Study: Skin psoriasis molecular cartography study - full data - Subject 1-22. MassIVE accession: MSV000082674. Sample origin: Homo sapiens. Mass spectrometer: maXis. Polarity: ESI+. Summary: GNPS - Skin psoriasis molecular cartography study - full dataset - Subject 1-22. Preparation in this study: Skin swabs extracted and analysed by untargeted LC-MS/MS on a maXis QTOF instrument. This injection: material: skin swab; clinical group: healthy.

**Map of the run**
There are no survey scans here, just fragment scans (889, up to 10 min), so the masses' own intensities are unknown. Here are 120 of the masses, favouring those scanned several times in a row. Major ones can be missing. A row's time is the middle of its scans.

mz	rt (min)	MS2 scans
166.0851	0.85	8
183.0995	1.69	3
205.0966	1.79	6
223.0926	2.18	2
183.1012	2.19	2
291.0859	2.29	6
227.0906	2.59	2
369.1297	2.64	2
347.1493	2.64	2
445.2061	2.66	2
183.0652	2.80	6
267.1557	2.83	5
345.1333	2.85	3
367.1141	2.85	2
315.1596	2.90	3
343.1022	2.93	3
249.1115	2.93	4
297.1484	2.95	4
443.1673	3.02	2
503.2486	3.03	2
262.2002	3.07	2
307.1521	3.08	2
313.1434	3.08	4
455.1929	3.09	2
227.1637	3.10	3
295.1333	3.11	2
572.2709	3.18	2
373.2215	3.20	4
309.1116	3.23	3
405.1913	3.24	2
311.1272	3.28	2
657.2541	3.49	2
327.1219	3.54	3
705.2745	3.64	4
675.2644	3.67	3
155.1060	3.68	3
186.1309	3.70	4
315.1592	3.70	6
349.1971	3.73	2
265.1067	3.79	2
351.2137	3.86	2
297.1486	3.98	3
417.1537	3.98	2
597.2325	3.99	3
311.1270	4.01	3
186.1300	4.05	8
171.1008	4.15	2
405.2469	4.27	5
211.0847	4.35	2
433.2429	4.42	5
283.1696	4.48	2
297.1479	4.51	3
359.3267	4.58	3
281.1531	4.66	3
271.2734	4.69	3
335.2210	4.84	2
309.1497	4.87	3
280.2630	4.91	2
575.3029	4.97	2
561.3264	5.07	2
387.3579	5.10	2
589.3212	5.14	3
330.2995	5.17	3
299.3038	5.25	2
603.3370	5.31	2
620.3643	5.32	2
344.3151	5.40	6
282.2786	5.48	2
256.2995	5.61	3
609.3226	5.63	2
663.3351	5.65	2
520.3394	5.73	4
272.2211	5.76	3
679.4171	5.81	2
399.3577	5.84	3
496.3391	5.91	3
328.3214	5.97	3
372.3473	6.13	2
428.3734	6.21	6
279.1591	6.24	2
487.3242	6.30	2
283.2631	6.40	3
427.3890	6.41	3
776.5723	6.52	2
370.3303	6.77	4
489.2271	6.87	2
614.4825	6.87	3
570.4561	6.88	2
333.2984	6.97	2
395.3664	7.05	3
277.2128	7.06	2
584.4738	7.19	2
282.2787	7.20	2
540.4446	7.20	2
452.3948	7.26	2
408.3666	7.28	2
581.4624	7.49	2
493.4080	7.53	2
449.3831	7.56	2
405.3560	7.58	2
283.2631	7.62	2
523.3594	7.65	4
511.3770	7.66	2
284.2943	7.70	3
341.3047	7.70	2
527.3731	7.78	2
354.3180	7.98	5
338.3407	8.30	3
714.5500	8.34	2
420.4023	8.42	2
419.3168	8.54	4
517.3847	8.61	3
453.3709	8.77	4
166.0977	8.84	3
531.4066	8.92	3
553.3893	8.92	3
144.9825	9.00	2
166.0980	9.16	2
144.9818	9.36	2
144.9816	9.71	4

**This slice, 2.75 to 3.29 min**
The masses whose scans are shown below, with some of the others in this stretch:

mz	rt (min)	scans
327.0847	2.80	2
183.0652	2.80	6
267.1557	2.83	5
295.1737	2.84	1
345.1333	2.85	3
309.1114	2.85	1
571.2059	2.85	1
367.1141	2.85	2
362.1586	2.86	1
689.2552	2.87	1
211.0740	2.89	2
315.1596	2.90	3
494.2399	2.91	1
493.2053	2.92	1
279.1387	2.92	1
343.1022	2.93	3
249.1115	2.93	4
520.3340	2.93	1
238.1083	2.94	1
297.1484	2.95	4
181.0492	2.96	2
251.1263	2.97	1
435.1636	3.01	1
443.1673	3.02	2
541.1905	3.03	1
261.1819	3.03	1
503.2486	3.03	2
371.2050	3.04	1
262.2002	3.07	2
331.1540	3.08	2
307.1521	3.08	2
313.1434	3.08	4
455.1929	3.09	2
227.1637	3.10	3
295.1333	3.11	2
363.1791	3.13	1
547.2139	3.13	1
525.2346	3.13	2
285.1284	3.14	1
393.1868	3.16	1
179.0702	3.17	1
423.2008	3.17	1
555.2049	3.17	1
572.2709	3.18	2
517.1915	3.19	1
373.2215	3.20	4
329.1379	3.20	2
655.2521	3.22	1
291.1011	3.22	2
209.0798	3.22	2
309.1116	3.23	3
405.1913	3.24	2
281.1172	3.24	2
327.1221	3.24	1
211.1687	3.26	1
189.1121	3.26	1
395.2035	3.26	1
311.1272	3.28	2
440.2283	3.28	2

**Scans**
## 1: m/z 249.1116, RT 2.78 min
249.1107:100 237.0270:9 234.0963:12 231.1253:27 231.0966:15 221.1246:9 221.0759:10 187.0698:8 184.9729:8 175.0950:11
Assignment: Ion formula probably C14H17O4+. This scan alone may not settle the call.

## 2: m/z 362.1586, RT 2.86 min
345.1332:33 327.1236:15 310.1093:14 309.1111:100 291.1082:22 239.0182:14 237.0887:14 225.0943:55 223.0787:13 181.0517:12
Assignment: Composition C19H24NO6+; not identified further.
Annotated peaks: m/z 181.0517 C12H7NO+• | m/z 237.0887 C16H13O2+ | m/z 291.1082 C15H17NO5+• | m/z 309.1111 C19H17O4+ (loss of 2 H2O + NH3) | m/z 327.1236 C19H19O5+ (loss of H2O + NH3) | m/z 345.1332 C19H21O6+ (loss of NH3)

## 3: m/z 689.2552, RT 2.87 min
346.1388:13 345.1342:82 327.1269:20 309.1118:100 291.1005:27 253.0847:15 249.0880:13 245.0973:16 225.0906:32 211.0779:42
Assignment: Composition C38H41O12+; not identified further.
Annotated peaks: m/z 225.0906 C15H13O2+ | m/z 245.0973 C18H13O+ | m/z 253.0847 C16H13O3+ | m/z 291.1005 C19H15O3+ | m/z 309.1118 C19H17O4+ | m/z 327.1269 C12H23O10+ | m/z 345.1342 C19H21O6+

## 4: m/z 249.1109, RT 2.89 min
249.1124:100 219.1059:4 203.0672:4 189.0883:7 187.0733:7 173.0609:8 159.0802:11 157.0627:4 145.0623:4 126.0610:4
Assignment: Ion formula probably C14H17O4+. This scan alone may not settle the call.

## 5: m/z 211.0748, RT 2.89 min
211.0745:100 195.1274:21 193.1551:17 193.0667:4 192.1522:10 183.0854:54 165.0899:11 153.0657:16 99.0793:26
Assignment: Ion formula probably C14H11O2+.

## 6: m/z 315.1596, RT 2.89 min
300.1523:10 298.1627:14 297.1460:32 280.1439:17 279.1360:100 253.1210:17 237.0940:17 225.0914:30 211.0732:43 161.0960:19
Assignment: Ion C19H23O4+, likely [M+H]+ of C19H22O4; structure open.
Annotated peaks: m/z 161.0960 C11H13O+ | m/z 225.0914 C15H13O2+ (loss of C4H10O2) | m/z 253.1210 C17H17O2+ (loss of C2H6O2) | m/z 279.1360 C19H19O2+ (loss of 2 H2O) | m/z 280.1439 C19H20O2+• | m/z 297.1460 C19H21O3+ (loss of H2O)

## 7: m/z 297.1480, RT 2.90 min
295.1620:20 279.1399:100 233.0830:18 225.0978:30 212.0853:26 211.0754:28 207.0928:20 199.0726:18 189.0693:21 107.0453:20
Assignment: Elutes with scan 6, and the two masses fit one molecule, C19H22O4, as [M+H]+ there and [M+H-H2O]+ here. So this ion is probably C19H21O3+.

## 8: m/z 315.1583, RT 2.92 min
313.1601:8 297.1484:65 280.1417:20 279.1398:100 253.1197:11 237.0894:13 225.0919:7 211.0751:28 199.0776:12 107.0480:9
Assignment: Composition C19H23O4+; not identified further. This scan alone may not settle the call.

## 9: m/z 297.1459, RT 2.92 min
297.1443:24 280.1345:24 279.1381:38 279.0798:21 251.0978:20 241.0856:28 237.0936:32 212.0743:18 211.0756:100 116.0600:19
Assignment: Elutes with scan 6, and together they fit one molecule, C19H22O4, as [M+H]+ there and [M+H-H2O]+ here. So this ion is probably C19H21O3+.

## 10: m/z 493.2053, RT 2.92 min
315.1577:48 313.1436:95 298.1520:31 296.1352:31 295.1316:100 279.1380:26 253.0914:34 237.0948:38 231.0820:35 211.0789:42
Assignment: Ion formula probably C25H33O10+.
Annotated peaks: m/z 237.0948 C9H17O7+ | m/z 253.0914 C9H17O8+ | m/z 279.1380 C19H19O2+ | m/z 295.1316 C19H19O3+ | m/z 313.1436 C19H21O4+ | m/z 315.1577 C19H23O4+

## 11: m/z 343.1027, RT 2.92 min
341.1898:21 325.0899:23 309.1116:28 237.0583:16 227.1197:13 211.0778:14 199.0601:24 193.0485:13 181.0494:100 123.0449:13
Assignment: Ion formula probably C15H19O9+.
Annotated peaks: m/z 123.0449 C7H7O2+ | m/z 181.0494 C9H9O4+ | m/z 193.0485 C10H9O4+ | m/z 199.0601 C9H11O5+ | m/z 237.0583 C8H13O8+ | m/z 325.0899 C15H17O8+ (loss of H2O)

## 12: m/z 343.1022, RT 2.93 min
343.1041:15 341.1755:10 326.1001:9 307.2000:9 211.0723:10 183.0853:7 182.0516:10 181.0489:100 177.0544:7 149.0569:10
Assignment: Ion C15H19O9+, likely [M+H]+ of C15H18O9; structure open. This scan alone may not settle the call.
Annotated peaks: m/z 177.0544 C10H9O3+ | m/z 181.0489 C9H9O4+ | m/z 343.1041 C15H19O9+ (precursor)

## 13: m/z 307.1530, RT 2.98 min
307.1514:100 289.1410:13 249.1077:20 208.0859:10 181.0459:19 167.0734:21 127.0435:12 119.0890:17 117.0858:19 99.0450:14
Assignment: Ion formula probably C15H24NaO5+. This scan alone may not settle the call.

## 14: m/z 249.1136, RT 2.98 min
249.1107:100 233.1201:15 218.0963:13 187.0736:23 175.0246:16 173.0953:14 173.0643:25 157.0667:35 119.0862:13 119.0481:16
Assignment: Composition C14H17O4+; not identified further. This scan alone may not settle the call.

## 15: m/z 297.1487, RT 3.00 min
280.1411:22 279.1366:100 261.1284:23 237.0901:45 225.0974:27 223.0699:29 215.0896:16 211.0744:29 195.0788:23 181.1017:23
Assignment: Appears at about the same time as scan 6, and together they fit one molecule, C19H22O4, as [M+H]+ there and [M+H-H2O]+ here. The ion is then C19H21O3+.
Annotated peaks: m/z 181.1017 C14H13+ | m/z 195.0788 C14H11O+ | m/z 211.0744 C14H11O2+ (loss of C5H10O) | m/z 237.0901 C16H13O2+ (loss of C3H8O) | m/z 261.1284 C19H17O+ (loss of 2 H2O) | m/z 279.1366 C19H19O2+ (loss of H2O)
Chance of each structure for C19H20O3 [M+H]+: Cryptotanshinone, CC1COC2=C1C(=O)C(=O)c1c2ccc2c1CCCC2(C)C 0.25 | other 0.75

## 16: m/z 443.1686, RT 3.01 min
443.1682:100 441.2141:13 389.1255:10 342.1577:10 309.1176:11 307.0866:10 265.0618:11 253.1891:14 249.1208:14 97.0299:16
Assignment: Ion formula probably C22H28NaO8+. This scan alone may not settle the call.

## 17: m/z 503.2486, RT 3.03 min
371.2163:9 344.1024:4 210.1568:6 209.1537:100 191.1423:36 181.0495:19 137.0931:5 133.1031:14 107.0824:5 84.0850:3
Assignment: Composition C24H39O11+; not identified further. This scan alone may not settle the call.
Annotated peaks: m/z 181.0495 C9H9O4+ | m/z 191.1423 C13H19O+ | m/z 209.1537 C13H21O2+

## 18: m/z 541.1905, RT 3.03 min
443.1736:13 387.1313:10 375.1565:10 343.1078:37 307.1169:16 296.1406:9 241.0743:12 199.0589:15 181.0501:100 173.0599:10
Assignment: Ion formula probably C25H33O13+.
Annotated peaks: m/z 173.0599 C11H9O2+ | m/z 181.0501 C9H9O4+ | m/z 199.0589 C9H11O5+ | m/z 307.1169 C16H19O6+ | m/z 375.1565 C24H23O4+

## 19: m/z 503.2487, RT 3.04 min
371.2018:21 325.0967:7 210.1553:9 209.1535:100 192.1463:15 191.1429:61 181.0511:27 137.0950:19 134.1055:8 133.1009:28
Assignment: Composition C24H39O11+; not identified further. This scan alone may not settle the call.
Annotated peaks: m/z 133.1009 C10H13+ | m/z 137.0950 C9H13O+ | m/z 191.1429 C13H19O+ | m/z 209.1535 C13H21O2+

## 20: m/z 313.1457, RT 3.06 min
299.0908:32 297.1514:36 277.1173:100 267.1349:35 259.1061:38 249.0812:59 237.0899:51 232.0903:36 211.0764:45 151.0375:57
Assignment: Composition C19H21O4+; not identified further. This scan alone may not settle the call. Much of the strong signal is not assigned to this ion.

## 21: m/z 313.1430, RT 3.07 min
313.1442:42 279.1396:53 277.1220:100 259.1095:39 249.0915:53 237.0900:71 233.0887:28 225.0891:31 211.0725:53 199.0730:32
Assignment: Ion C19H21O4+, likely [M+H]+ of C19H20O4; structure open.

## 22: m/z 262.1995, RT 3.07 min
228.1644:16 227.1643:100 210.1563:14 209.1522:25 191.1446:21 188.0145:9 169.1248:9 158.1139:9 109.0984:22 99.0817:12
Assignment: Ion C13H28NO4+, likely [M+NH4]+ of C13H24O4; structure open. This scan alone may not settle the call.
Annotated peaks: m/z 209.1522 C13H21O2+ (loss of 2 H2O + NH3) | m/z 227.1643 C13H23O3+ (loss of H2O + NH3)

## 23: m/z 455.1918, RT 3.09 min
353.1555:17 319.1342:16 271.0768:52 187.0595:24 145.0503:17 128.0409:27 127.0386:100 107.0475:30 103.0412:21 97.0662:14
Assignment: Ion formula probably C22H31O10+.

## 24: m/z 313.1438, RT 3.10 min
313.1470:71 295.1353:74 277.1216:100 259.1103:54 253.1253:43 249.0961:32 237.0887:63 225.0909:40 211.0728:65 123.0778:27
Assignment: Neutral losses: 2 H2O to 277.1216, 3 H2O to 259.1103. Formula: undetermined. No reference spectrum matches.

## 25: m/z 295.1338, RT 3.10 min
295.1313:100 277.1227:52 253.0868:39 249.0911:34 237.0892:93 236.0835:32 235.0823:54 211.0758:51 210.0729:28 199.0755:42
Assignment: Ion formula probably C19H19O3+.

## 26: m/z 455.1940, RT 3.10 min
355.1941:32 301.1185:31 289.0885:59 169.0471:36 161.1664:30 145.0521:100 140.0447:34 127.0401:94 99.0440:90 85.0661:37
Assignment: Ion formula probably C22H31O10+. This scan alone may not settle the call. Much of the strong signal is not assigned to this ion.

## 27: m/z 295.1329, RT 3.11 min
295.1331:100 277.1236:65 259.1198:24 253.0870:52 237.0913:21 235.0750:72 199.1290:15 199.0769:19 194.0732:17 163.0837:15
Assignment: Ion formula probably C19H19O3+.

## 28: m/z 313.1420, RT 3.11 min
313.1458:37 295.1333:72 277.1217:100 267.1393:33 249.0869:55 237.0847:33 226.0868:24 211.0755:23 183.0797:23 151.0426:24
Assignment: Ion C19H21O4+, likely [M+H]+ of C19H20O4; structure open. Much of the strong signal is not assigned to this ion.

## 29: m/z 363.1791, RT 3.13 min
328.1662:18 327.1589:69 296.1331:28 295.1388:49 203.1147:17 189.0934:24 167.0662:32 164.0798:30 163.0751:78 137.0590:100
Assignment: Composition C20H27O6+; not identified further.
Annotated peaks: m/z 137.0590 C8H9O2+ | m/z 163.0751 C10H11O2+ | m/z 327.1589 C20H23O4+ (loss of 2 H2O) | m/z 328.1662 C20H24O4+•

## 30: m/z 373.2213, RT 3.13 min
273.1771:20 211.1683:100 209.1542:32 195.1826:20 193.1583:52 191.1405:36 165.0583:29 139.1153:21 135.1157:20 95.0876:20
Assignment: Ion C19H33O7+, likely [M+H]+ of C19H32O7; structure open. Much of the strong signal is not assigned to this ion.

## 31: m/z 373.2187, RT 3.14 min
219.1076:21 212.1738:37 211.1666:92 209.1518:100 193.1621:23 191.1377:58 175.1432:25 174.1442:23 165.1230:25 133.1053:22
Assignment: Ion formula probably C19H33O7+. This scan alone may not settle the call. Much of the strong signal is not assigned to this ion.

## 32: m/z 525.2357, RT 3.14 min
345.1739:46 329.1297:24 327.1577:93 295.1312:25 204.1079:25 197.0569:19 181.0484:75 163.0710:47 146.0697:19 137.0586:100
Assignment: Ion formula probably C26H37O11+. This scan alone may not settle the call.
Annotated peaks: m/z 137.0586 C8H9O2+ | m/z 181.0484 C9H9O4+ | m/z 327.1577 C20H23O4+ | m/z 345.1739 C13H29O10+
Chance of each structure for C26H36O11 [M+H]+: COc1cc(CC(CO)C(CO)Cc2ccc(OC3OC(CO)C(O)C(O)C3O)c(OC)c2)ccc1O 0.14 | other 0.86

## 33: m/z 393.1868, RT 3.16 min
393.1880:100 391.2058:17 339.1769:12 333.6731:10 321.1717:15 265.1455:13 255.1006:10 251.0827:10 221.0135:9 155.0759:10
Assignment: Composition C19H30NaO7+; not identified further. Another ion of the same compound would help confirm this.

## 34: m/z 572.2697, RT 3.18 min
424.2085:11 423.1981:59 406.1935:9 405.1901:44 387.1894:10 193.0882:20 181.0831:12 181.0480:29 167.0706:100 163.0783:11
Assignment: Composition C27H42NO12+; not identified further. Class: Lignan glycosides.
Annotated peaks: m/z 167.0706 C9H11O3+ | m/z 181.0480 C9H9O4+ | m/z 193.0882 C14H11N+• | m/z 387.1894 C18H29NO8+• | m/z 405.1901 C22H29O7+ | m/z 423.1981 C22H31O8+

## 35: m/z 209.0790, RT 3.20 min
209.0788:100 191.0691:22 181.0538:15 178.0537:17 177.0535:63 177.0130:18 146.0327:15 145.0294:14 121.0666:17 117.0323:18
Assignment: Composition C11H13O4+; not identified further. This scan alone may not settle the call.

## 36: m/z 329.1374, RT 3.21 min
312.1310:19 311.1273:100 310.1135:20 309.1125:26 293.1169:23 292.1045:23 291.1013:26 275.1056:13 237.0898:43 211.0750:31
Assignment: Composition C19H21O5+; not identified further.
Annotated peaks: m/z 211.0750 C14H11O2+ | m/z 237.0898 C16H13O2+ (loss of C3H8O3) | m/z 275.1056 C19H15O2+ (loss of 3 H2O) | m/z 293.1169 C19H17O3+ (loss of 2 H2O) | m/z 311.1273 C19H19O4+ (loss of H2O)

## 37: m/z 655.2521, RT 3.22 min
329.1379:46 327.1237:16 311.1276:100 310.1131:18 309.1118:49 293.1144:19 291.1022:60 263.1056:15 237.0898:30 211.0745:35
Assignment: Ion formula probably C38H39O10+.
Annotated peaks: m/z 211.0745 C14H11O2+ | m/z 237.0898 C16H13O2+ | m/z 263.1056 C18H15O2+ | m/z 291.1022 C19H15O3+ | m/z 293.1144 C19H17O3+ | m/z 309.1118 C19H17O4+ | m/z 311.1276 C19H19O4+ | m/z 327.1237 C19H19O5+ | m/z 329.1379 C19H21O5+

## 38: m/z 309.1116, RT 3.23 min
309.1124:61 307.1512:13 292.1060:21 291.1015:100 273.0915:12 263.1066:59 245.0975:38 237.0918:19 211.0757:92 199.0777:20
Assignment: Composition C19H17O4+; not identified further.
Annotated peaks: m/z 211.0757 C14H11O2+ (loss of C5H6O2) | m/z 237.0918 C16H13O2+ (loss of C3H4O2) | m/z 245.0975 C18H13O+ (loss of CH2O2 + H2O) | m/z 263.1066 C18H15O2+ (loss of CH2O2) | m/z 273.0915 C19H13O2+ (loss of 2 H2O) | m/z 291.1015 C19H15O3+ (loss of H2O) | m/z 309.1124 C19H17O4+ (precursor)

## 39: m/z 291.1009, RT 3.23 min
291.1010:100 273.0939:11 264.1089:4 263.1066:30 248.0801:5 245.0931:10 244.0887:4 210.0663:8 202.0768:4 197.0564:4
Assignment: Neutral losses: CO to 263.1066. Formula: undetermined. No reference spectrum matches.

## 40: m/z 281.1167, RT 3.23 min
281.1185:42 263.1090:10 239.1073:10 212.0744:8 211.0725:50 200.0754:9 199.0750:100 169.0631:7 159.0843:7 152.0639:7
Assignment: Composition C18H17O3+; not identified further.
Annotated peaks: m/z 169.0631 C12H9O+ | m/z 199.0750 C13H11O2+ (loss of C5H6O) | m/z 239.1073 C16H15O2+ (loss of C2H2O) | m/z 281.1185 C18H17O3+ (precursor)

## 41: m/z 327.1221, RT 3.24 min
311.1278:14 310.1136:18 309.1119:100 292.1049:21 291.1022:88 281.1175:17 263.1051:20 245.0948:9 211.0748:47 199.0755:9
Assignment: Ion C19H19O5+, likely [M+H]+ of C19H18O5; structure open.
Annotated peaks: m/z 199.0755 C13H11O2+ | m/z 211.0748 C14H11O2+ | m/z 245.0948 C18H13O+ | m/z 263.1051 C18H15O2+ (loss of CH2O2 + H2O) | m/z 281.1175 C18H17O3+ (loss of CH2O2) | m/z 291.1022 C19H15O3+ (loss of 2 H2O) | m/z 309.1119 C19H17O4+ (loss of H2O)

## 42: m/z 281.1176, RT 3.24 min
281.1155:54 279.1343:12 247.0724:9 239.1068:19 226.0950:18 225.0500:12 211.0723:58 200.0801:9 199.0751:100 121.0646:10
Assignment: Ion formula probably C18H17O3+.
Annotated peaks: m/z 121.0646 C8H9O+ | m/z 199.0751 C13H11O2+ (loss of C5H6O) | m/z 239.1068 C16H15O2+ (loss of C2H2O) | m/z 281.1155 C18H17O3+ (precursor)

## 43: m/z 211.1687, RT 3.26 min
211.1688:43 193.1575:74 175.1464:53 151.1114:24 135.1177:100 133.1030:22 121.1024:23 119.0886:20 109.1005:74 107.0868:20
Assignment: Composition C13H23O2+; not identified further. May be an in-source fragment.
Annotated peaks: m/z 109.1005 C8H13+ | m/z 135.1177 C10H15+ (loss of C3H8O2) | m/z 151.1114 C10H15O+ (loss of C3H8O) | m/z 175.1464 C13H19+ (loss of 2 H2O) | m/z 193.1575 C13H21O+ (loss of H2O) | m/z 211.1688 C13H23O2+ (precursor)

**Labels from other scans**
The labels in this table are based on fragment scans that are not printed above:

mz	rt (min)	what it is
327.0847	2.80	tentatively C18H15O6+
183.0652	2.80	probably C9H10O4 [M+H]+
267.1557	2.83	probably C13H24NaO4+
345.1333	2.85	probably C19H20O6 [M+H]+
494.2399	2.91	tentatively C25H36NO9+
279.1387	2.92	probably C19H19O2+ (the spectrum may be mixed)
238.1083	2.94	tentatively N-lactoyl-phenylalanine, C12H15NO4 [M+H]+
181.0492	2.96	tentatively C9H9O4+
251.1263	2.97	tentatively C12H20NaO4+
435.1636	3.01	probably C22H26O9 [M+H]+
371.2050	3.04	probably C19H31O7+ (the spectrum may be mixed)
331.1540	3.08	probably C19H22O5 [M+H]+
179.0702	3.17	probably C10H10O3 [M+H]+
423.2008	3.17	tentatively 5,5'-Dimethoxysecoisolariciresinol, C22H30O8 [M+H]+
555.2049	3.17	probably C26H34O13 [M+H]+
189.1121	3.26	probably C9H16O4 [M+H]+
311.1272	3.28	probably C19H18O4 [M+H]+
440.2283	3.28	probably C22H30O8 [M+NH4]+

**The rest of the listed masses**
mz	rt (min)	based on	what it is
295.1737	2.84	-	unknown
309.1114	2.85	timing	probably [M+H-2H2O]+ of the molecule that gives 345.1333 (C19H20O6)
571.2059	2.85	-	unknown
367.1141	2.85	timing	probably [M+Na]+ of the molecule that gives 345.1333 (C19H20O6)
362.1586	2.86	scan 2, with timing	probably [M+NH4]+ of the molecule that gives 345.1333 (C19H20O6)
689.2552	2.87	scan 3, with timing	probably [2M+H]+ of the molecule that gives 345.1333 (C19H20O6)
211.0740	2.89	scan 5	tentatively C14H11O2+
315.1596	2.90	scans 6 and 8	probably C19H22O4 [M+H]+
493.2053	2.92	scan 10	tentatively C25H33O10+
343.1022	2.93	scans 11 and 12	probably C15H18O9 [M+H]+
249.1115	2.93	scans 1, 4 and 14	tentatively C14H17O4+
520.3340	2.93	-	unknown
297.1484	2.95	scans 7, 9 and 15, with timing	probably [M+H-H2O]+ of the molecule that gives 315.1596 (C19H22O4)
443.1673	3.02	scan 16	tentatively C22H28NaO8+
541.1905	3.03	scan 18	tentatively C25H33O13+
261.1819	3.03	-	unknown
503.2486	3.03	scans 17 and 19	probably C24H39O11+
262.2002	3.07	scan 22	probably C13H24O4 [M+NH4]+
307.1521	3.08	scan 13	tentatively C15H24NaO5+
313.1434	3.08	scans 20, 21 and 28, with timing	probably [M+H-H2O]+ of the molecule that gives 331.1540 (C19H22O5)
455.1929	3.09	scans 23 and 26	tentatively C22H31O10+
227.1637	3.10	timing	probably [M+H-H2O]+ of the molecule that gives 262.2002 (C13H24O4)
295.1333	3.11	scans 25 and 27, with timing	probably [M+H-2H2O]+ of the molecule that gives 331.1540 (C19H22O5)
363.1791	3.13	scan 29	C20H27O6+
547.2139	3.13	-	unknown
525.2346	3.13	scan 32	tentatively C26H37O11+
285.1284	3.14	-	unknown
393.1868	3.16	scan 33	probably C19H30NaO7+
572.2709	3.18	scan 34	C27H42NO12+
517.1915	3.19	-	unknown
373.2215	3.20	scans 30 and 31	probably C19H32O7 [M+H]+ (the spectrum may be mixed)
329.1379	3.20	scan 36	C19H21O5+
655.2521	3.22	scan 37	tentatively C38H39O10+
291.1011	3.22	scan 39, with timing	probably [M+H-2H2O]+ of the molecule that gives 327.1221 (C19H18O5)
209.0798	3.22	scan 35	probably C11H13O4+
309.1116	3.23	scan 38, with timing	probably [M+H-H2O]+ of the molecule that gives 327.1221 (C19H18O5)
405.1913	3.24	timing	probably [M+H-H2O]+ of the molecule that gives 423.2008 (tentatively 5,5'-Dimethoxysecoisolariciresinol)
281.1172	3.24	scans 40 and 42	C18H17O3+
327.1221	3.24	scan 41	probably C19H18O5 [M+H]+
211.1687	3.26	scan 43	C13H23O2+
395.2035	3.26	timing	probably [M+Na]+ of the molecule that gives 373.2215 (C19H32O7)

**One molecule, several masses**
- At 2.85 min, 5 masses probably come from one molecule, C19H20O6: 345.1333 [M+H]+, 367.1141 [M+Na]+, 362.1586 [M+NH4]+, 309.1114 [M+H-2H2O]+ and 689.2552 [2M+H]+.
- At 2.90 min, 2 masses probably come from one molecule, C19H22O4: 315.1596 [M+H]+ and 297.1484 [M+H-H2O]+.
- At 3.07 min, 2 masses probably come from one molecule, C13H24O4: 262.2002 [M+NH4]+ and 227.1637 [M+H-H2O]+.
- At 3.08 min, 3 masses probably come from one molecule, C19H22O5: 331.1540 [M+H]+, 313.1434 [M+H-H2O]+ and 295.1333 [M+H-2H2O]+.
- At 3.17 min, 2 masses probably come from one molecule, tentatively 5,5'-Dimethoxysecoisolariciresinol (C22H30O8): 423.2008 [M+H]+ and 405.1913 [M+H-H2O]+.
- At 3.20 min, 2 masses probably come from one molecule, C19H32O7: 373.2215 [M+H]+ and 395.2035 [M+Na]+.
- At 3.24 min, 3 masses probably come from one molecule, C19H18O5: 327.1221 [M+H]+, 309.1116 [M+H-H2O]+ and 291.1011 [M+H-2H2O]+.